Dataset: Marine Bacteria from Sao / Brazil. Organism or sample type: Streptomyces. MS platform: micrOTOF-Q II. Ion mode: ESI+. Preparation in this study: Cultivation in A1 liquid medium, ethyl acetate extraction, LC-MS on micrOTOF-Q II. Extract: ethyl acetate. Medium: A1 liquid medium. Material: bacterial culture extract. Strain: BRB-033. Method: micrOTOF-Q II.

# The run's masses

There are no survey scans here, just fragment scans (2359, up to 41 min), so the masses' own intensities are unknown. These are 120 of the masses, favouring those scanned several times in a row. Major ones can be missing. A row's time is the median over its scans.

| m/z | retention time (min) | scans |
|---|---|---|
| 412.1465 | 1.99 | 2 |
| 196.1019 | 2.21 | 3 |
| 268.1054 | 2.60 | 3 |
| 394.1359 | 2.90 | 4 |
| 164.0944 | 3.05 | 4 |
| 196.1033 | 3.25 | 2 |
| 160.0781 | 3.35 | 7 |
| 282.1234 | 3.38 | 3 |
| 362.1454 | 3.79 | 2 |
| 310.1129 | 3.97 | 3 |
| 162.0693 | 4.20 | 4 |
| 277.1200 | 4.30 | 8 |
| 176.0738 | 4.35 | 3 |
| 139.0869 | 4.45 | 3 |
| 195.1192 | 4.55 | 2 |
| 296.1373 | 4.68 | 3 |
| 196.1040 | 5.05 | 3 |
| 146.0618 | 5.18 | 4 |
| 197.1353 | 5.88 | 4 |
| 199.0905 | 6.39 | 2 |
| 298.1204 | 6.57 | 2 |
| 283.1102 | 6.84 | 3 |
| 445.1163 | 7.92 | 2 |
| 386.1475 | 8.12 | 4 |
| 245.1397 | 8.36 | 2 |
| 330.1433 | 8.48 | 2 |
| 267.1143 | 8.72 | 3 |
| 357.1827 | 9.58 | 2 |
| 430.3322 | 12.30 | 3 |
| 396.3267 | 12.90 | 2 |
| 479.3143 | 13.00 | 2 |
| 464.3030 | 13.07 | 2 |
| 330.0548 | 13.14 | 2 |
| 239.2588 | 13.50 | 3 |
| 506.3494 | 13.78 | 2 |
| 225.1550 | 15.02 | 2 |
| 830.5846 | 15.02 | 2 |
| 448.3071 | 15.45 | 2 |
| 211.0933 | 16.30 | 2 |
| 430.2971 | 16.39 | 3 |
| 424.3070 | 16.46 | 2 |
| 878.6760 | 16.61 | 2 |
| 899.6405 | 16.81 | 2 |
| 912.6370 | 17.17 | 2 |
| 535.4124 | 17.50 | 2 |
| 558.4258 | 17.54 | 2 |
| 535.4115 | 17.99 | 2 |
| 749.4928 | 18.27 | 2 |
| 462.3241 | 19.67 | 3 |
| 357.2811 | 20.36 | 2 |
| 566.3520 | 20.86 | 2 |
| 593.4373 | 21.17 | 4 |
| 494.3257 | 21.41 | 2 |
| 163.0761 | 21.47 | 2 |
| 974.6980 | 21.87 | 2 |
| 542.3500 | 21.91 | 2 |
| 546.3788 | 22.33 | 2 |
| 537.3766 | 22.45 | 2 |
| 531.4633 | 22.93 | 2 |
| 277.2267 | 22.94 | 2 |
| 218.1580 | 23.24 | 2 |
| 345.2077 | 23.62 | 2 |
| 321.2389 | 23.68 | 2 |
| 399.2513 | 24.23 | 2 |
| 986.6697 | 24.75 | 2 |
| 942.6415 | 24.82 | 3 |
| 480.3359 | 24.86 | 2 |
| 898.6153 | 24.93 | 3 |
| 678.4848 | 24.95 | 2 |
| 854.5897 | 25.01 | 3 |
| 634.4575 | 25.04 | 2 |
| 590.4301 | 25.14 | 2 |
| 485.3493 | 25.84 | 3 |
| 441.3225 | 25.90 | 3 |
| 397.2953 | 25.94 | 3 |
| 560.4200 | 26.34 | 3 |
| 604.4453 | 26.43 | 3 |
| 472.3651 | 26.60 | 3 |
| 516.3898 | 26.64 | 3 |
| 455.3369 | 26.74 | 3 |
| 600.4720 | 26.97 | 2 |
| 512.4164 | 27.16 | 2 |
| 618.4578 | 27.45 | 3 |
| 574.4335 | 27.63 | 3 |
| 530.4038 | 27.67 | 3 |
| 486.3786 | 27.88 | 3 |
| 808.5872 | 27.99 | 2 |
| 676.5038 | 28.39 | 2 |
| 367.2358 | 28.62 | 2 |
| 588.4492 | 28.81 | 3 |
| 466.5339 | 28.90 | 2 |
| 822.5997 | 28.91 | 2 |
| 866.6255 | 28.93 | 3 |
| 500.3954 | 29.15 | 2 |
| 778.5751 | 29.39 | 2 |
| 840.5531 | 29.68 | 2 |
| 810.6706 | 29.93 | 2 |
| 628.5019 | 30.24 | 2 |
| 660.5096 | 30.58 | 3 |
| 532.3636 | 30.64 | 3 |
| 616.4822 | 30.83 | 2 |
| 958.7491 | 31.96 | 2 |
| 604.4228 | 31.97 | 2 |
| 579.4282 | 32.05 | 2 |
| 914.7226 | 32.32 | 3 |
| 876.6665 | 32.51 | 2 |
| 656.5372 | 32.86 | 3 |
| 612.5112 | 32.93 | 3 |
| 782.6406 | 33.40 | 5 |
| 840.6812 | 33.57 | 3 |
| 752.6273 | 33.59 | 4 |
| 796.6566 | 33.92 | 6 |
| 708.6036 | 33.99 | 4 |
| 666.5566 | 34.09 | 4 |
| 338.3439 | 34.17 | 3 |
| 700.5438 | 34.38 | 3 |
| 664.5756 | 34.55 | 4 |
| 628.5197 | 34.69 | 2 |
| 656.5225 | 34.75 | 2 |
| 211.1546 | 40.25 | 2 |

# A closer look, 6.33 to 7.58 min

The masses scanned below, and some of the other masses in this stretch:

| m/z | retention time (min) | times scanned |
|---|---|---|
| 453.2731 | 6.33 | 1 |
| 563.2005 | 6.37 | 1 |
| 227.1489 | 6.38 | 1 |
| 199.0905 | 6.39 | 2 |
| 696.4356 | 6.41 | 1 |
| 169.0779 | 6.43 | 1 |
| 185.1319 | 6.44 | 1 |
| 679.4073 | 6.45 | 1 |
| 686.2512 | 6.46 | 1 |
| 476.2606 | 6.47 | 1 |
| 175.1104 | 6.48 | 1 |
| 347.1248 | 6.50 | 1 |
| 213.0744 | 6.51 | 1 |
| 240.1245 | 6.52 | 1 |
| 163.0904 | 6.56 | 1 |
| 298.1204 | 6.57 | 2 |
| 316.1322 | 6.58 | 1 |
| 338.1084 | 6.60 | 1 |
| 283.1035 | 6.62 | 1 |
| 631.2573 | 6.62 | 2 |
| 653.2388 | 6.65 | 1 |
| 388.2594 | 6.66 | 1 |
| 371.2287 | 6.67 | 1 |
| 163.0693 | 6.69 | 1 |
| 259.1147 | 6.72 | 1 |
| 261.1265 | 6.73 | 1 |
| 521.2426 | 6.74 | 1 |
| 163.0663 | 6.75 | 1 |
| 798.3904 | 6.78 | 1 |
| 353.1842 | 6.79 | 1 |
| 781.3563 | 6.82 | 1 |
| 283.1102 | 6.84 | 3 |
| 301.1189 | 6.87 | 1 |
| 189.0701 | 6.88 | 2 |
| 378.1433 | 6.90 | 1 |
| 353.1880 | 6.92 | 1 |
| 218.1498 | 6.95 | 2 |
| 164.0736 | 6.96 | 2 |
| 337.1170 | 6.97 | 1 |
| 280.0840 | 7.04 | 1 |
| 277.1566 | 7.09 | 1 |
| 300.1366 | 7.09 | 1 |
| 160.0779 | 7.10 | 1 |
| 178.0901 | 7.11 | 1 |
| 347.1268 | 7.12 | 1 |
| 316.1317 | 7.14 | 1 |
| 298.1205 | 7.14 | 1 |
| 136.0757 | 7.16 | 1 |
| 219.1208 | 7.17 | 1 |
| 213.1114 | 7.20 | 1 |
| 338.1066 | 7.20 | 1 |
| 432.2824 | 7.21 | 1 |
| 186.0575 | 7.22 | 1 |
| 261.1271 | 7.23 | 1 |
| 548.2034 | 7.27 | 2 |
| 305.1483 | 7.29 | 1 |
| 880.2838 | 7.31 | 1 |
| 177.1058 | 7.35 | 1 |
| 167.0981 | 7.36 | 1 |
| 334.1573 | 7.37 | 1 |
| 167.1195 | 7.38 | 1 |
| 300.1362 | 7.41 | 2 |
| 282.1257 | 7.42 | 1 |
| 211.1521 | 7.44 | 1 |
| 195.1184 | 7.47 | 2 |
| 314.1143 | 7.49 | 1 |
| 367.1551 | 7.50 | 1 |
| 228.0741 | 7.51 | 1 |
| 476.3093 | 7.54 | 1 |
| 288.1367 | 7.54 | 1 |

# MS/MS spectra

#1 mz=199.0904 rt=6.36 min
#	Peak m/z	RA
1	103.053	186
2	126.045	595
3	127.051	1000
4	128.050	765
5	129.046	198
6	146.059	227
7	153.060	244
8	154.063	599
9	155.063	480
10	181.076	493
Ion C12H11N2O+, likely [M+H]+ of C12H10N2O; structure open. Confidence 0.83.
Fragment ions: 181.076 = C12H9N2+ | 154.063 = C11H8N+ | 146.059 = C9H8NO+ | 129.046 = C8H5N2+ | 128.050 = C9H6N+ | 103.053 = C8H7+

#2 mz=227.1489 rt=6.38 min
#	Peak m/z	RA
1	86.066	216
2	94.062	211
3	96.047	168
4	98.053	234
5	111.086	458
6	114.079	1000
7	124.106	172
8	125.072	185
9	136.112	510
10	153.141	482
The ion at 114.079 would be the monomer if this is a proton-bound dimer. Low-mass fragments fit 125.072 C6H9N2O+.

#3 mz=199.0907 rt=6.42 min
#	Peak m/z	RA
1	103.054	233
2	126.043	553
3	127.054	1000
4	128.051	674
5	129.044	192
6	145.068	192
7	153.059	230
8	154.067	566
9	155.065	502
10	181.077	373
Losses from the precursor: H2O to 181.077, CH3NO to 154.067.

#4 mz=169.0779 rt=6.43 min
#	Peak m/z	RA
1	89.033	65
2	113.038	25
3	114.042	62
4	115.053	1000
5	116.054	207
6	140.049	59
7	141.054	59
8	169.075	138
Ion C11H9N2+, likely [M+H]+ of C11H8N2; structure open. Confidence 0.90.
Fragment ions: 169.075 = C11H9N2+ (precursor) | 140.049 = C10H6N+ | 115.053 = C9H7+
Structure candidates for C11H8N2 [M+H]+, most likely first: Norharman, c1ccc2c(c1)[nH]c1cnccc12 (0.06) | Carboline, c1ccc2c(c1)[nH]c1ncccc12 (0.05) | not listed (0.89)

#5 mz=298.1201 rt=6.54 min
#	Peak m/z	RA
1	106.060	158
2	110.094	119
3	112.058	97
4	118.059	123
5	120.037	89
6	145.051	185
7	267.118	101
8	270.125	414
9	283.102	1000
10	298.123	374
Ion formula C16H16N3O3+; adduct and structure open. This ion alone may not settle the call.

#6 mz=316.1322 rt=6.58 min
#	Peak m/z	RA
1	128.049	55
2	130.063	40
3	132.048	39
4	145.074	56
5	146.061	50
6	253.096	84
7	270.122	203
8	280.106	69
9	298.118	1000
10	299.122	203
Ion C16H18N3O4+, likely [M+H]+ of C16H17N3O4; structure open. Confidence 0.96.
Fragment ions: 298.118 = C16H16N3O3+ | 280.106 = C16H14N3O2+ | 270.122 = C15H16N3O2+ | 253.096 = C15H13N2O2+ | 146.061 = C9H8NO+ | 145.074 = C9H9N2+ | 130.063 = C9H8N+ | 128.049 = C9H6N+
Structure candidates for C16H17N3O4 [M+H]+, most likely first: Asperochramide D, O=C1NC(CC2(O)C(=O)Nc3ccccc32)C(=O)N2CCCC12 (0.19) | O=C1C2CCCN2C(=O)C2(O)CC3(O)c4ccccc4NC3N12 (in silico) (0.03) | O=C1C2C(O)C3(O)c4ccccc4NC3N2C(=O)C2CCCN12 (in silico) (0.03) | not listed (0.75)

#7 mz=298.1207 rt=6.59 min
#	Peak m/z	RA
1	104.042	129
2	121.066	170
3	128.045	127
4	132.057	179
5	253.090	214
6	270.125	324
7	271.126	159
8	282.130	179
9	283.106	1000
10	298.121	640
Candidate ion formulas, none certain: C14H21NO4P+, score 0.24. Losses from the precursor: CO to 270.125.

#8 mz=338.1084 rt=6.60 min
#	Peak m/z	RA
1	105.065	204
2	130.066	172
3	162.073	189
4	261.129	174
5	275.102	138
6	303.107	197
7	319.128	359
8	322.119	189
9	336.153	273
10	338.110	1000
Tentative composition C16H17N3NaO4+. This ion alone may not settle the call.

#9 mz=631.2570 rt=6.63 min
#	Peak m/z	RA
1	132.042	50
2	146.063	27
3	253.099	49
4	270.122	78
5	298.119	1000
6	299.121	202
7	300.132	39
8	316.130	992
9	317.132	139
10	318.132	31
Elutes with scan 6, and together they fit one molecule, C16H17N3O4, as [M+H]+ there and [2M+H]+ here. That would make the ion C32H35N6O8+.
Fragment ions: 270.122 = C15H16N3O2+

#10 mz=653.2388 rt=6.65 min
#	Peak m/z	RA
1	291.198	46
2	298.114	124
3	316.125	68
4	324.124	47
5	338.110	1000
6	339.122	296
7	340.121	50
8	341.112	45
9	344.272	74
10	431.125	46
Comes out with scan 6, and together they fit one molecule, C16H17N3O4, as [M+H]+ there and [2M+Na]+ here. That would make the ion C32H34N6NaO8+.

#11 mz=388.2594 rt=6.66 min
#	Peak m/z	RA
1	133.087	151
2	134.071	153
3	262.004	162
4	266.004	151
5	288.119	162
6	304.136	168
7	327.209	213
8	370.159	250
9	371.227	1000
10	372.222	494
Losses from the precursor: NH3 to 371.227.

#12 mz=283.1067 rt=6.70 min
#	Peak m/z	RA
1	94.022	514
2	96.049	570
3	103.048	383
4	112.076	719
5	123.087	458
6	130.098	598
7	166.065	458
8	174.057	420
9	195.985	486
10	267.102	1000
Tentative composition C14H16N2NaO3+. This ion alone may not settle the call.

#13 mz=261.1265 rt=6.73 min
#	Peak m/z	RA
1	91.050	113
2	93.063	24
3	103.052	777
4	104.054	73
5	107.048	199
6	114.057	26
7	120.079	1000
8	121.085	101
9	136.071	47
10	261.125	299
Tentative composition C14H17N2O3+. Confidence 0.79.
Fragment ions: 261.125 = C14H17N2O3+ (precursor) | 120.079 = C8H10N+ | 107.048 = C7H7O+ | 103.052 = C8H7+ | 91.050 = C2H7N2O2+

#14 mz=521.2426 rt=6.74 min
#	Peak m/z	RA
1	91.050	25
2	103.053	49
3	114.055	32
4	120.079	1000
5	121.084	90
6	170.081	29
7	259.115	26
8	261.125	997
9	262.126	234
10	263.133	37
Ion formula C28H33N4O6+; adduct and structure open. Confidence 0.98. Likely class: Carboxylic acids and derivatives.
Fragment ions: 120.079 = C8H10N+ | 103.053 = C8H7+

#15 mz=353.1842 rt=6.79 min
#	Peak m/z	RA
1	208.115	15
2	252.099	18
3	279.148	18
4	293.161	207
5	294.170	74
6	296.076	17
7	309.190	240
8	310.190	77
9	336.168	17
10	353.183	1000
Losses from the precursor: CO2 to 309.190, C2H4O2 to 293.161.

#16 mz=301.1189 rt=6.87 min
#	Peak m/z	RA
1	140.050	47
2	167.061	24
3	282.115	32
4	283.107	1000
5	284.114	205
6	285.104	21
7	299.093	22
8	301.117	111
Candidate ion formulas, none certain: C16H17N2O4+, score 0.85. Top candidate: [M+H]+ of C16H16N2O4. Under C16H17N2O4+: fragments: 283.107 C16H15N2O3+, 140.050 C10H6N+. Losses from the precursor: H2O to 283.107.

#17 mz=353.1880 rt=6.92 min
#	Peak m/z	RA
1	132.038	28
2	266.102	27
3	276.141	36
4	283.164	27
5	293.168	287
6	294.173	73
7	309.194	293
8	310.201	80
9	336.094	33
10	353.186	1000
Tentative composition C21H25N2O3+.

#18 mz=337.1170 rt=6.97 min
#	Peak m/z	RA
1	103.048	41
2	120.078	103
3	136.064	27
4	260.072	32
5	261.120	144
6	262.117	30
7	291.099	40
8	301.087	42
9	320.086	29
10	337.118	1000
Losses from the precursor: NH3 to 320.086. Low-mass fragments fit 103.048 C3H7N2O2+.

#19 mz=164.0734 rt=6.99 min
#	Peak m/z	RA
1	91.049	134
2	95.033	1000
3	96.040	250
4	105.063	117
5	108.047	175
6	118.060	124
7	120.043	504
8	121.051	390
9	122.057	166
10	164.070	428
Ion C9H10NO2+, likely [M+H]+ of C9H9NO2; structure open. Some main peaks are unassigned, so the spectrum may be mixed.

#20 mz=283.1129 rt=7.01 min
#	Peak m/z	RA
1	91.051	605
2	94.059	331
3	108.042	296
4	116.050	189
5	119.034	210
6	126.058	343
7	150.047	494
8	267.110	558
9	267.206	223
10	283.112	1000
Unknown.

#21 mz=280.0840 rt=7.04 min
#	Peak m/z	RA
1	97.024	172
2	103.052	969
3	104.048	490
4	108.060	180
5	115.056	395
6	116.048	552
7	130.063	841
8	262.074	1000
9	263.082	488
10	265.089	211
Tentatively Cc1c(NC(=O)CCl)c(=O)n(-c2ccccc2)n1C (C13H14ClN3O2, [M+H]+). Confidence 0.68.
Fragment ions: 262.074 = C13H13ClN3O+ | 130.063 = C9H8N+ | 116.048 = C8H6N+ | 104.048 = C7H6N+ | 103.052 = C8H7+
Structure candidates for C13H14ClN3O2 [M+H]+, most likely first: Cc1c(NC(=O)CCl)c(=O)n(-c2ccccc2)n1C (0.68) | not listed (0.32)

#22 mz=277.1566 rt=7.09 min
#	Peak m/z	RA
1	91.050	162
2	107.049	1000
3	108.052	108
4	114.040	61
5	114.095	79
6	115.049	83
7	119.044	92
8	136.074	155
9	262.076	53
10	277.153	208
Likely Cyclo(Tyr-Leu), CC(C)CC1NC(=O)C(Cc2ccc(O)cc2)NC1=O or a close isomer (C15H20N2O3, [M+H]+). Confidence 0.77.
Fragment ions: 277.153 = C15H21N2O3+ (precursor) | 136.074 = C8H10NO+ | 119.044 = C3H7N2O3+ | 115.049 = C4H7N2O2+ | 107.049 = C7H7O+ | 91.050 = C2H7N2O2+
Structure candidates for C15H20N2O3 [M+H]+, most likely first: Cyclo(Tyr-Leu), CC(C)CC1NC(=O)C(Cc2ccc(O)cc2)NC1=O (0.36) | CCC(C)C1NC(=O)C(Cc2ccc(O)cc2)NC1=O (0.14) | not listed (0.50)

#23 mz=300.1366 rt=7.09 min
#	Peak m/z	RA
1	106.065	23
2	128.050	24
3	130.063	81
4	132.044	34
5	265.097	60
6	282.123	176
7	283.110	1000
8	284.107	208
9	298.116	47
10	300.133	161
Candidate ion formulas, none certain: C13H22N3O3S+, score 0.27. Losses from the precursor: NH3 to 283.110, H2O to 282.123.

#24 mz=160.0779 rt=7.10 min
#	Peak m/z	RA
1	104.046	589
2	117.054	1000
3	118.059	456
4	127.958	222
Tentative composition C10H10NO+. This ion alone may not settle the call. Some main peaks are unassigned, so the spectrum may be mixed.

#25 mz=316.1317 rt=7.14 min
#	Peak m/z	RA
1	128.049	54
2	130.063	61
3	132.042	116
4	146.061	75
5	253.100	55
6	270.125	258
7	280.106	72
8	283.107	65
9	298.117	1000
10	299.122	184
Ion C16H18N3O4+, likely [M+H]+ of C16H17N3O4; structure open. Confidence 0.95.
Fragment ions: 298.117 = C16H16N3O3+ | 280.106 = C16H14N3O2+ | 270.125 = C15H16N3O2+ | 146.061 = C9H8NO+ | 132.042 = C8H6NO+ | 128.049 = C9H6N+
Structure candidates for C16H17N3O4 [M+H]+, most likely first: Asperochramide D, O=C1NC(CC2(O)C(=O)Nc3ccccc32)C(=O)N2CCCC12 (0.19) | O=C1C2CCCN2C(=O)C2(O)CC3(O)c4ccccc4NC3N12 (in silico) (0.03) | O=C1C2C(O)C3(O)c4ccccc4NC3N2C(=O)C2CCCN12 (in silico) (0.03) | not listed (0.75)

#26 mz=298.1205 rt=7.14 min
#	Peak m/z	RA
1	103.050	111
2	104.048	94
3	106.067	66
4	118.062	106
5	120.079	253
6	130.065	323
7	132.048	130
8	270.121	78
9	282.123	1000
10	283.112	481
Appears at about the same time as scan 25, and the two masses fit one molecule, C16H17N3O4, as [M+H]+ there and [M+H-H2O]+ here. That would make the ion C16H16N3O3+.

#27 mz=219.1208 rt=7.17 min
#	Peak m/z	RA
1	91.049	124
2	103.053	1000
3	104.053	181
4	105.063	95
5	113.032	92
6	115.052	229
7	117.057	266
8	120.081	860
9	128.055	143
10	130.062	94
Losses from the precursor: C3H9NO2 to 128.055. Low-mass fragments fit 120.081 C8H10N+. Often a marker: 120.081 (phenylalanine immonium); isomers are possible.

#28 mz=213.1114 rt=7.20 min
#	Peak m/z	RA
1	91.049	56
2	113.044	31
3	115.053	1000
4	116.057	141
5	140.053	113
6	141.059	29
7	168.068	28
Candidate ion formulas, none certain: C11H17O4+, score 0.12.

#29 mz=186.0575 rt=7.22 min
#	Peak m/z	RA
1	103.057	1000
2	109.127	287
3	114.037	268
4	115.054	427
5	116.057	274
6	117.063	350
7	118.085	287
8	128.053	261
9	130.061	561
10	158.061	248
Losses from the precursor: CO to 158.061.

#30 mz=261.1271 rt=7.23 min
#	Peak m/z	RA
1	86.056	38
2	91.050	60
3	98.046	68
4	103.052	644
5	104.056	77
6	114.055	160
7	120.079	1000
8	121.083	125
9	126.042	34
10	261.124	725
Tentative composition C14H17N2O3+. Confidence 0.79.
Fragment ions: 261.124 = C14H17N2O3+ (precursor) | 120.079 = C8H10N+ | 114.055 = C5H8NO2+ | 103.052 = C8H7+ | 91.050 = C2H7N2O2+

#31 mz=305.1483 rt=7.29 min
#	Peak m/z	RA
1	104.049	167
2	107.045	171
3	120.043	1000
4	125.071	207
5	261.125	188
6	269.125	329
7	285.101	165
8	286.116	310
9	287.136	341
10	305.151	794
Losses from the precursor: H2O to 287.136, 2 H2O to 269.125.

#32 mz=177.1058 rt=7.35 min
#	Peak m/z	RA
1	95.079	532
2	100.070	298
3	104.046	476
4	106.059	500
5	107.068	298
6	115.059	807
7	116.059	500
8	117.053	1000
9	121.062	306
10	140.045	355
No confident match or formula.

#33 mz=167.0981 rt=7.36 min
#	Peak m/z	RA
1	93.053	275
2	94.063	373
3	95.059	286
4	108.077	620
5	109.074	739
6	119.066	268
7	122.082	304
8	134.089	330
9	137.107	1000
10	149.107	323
Not annotated.

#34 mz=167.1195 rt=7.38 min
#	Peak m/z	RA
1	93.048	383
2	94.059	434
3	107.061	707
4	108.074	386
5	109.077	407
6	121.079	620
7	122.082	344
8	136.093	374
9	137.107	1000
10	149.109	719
Ion C9H15N2O+, likely [M+H]+ of C9H14N2O; structure open.

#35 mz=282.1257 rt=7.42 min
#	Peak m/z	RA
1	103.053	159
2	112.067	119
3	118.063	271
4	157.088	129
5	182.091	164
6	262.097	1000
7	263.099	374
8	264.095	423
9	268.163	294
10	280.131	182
Ion formula C16H16N3O2+; adduct and structure open. This ion alone may not settle the call.

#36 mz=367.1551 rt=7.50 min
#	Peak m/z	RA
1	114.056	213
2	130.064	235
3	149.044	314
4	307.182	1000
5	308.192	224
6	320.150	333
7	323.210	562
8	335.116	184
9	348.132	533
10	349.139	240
Losses from the precursor: H2O to 349.139.

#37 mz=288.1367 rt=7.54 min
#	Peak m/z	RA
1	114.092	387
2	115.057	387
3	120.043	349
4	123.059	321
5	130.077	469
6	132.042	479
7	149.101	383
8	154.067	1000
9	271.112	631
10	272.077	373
Candidate ion formulas, none certain: C12H22N3O3S+, score 0.43. Low-mass fragments fit 114.092 C6H12NO+.

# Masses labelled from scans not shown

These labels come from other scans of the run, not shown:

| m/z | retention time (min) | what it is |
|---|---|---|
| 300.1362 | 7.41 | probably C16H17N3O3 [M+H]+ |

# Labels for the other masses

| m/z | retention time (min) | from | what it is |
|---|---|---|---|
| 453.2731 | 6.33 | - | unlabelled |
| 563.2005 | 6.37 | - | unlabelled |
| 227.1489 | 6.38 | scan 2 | unlabelled |
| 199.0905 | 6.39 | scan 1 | probably C12H10N2O [M+H]+ |
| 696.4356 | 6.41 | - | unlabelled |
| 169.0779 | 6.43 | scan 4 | probably C11H8N2 [M+H]+ |
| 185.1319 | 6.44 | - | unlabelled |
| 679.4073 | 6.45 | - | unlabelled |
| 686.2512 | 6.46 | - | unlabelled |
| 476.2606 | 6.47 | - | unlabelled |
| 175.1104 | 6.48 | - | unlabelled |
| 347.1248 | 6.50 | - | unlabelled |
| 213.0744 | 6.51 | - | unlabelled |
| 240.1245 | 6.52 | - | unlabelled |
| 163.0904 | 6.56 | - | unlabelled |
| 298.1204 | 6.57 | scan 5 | probably C16H16N3O3+ |
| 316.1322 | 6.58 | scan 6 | probably C16H17N3O4 [M+H]+ |
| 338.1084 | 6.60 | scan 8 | tentatively C16H17N3NaO4+ |
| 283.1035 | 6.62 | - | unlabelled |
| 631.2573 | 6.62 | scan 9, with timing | probably [2M+H]+ of the molecule that gives 316.1322 (C16H17N3O4) |
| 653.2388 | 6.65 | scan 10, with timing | probably [2M+Na]+ of the molecule that gives 316.1322 (C16H17N3O4) |
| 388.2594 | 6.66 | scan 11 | unlabelled |
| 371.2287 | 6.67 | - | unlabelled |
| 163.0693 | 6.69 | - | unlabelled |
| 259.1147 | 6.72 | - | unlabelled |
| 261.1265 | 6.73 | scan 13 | tentatively C14H17N2O3+ |
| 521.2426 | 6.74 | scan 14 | C28H33N4O6+ |
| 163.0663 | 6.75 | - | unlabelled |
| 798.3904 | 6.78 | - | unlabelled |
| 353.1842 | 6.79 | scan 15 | unlabelled |
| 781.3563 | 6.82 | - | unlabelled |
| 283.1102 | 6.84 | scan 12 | tentatively C14H16N2NaO3+ |
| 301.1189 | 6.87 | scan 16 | unlabelled |
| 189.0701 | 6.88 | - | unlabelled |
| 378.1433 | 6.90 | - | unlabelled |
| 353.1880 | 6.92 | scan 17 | tentatively C21H25N2O3+ |
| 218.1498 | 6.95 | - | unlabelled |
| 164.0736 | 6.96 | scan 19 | probably C9H9NO2 [M+H]+ (the spectrum may be mixed) |
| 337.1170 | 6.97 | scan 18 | unlabelled |
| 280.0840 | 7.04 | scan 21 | tentatively Cc1c(NC(=O)CCl)c(=O)n(-c2ccccc2)n1C, C13H14ClN3O2 [M+H]+ |
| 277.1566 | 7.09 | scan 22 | likely Cyclo(Tyr-Leu) or an isomer, C15H20N2O3 [M+H]+ |
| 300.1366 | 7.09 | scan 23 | unlabelled |
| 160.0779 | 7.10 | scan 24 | tentatively C10H10NO+ (the spectrum may be mixed) |
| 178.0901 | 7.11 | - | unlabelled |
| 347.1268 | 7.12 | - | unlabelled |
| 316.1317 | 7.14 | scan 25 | probably C16H17N3O4 [M+H]+ |
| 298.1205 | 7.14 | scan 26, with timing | probably [M+H-H2O]+ of the molecule that gives 316.1317 (C16H17N3O4) |
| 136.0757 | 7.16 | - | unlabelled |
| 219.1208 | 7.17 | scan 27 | unlabelled |
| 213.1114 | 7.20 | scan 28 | unlabelled |
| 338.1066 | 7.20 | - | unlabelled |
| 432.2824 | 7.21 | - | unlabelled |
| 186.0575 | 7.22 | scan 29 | unlabelled |
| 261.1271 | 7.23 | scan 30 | tentatively C14H17N2O3+ |
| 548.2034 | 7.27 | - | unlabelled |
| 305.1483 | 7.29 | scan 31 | unlabelled |
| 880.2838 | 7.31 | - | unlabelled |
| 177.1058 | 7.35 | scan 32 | unlabelled |
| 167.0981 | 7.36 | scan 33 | unlabelled |
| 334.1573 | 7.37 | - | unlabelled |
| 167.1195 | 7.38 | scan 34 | probably C9H14N2O [M+H]+ |
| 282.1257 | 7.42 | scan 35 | probably C16H16N3O2+ |
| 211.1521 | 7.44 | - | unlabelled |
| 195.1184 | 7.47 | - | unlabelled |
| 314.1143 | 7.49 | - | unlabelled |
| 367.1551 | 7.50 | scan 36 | unlabelled |
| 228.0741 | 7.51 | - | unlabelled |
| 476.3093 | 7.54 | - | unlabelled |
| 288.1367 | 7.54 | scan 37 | unlabelled |

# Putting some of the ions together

- At 6.58 min, 3 masses probably come from one molecule, C16H17N3O4: 316.1322 [M+H]+, 631.2573 [2M+H]+ and 653.2388 [2M+Na]+.
- At 7.14 min, 2 masses probably come from one molecule, C16H17N3O4: 316.1317 [M+H]+ and 298.1205 [M+H-H2O]+.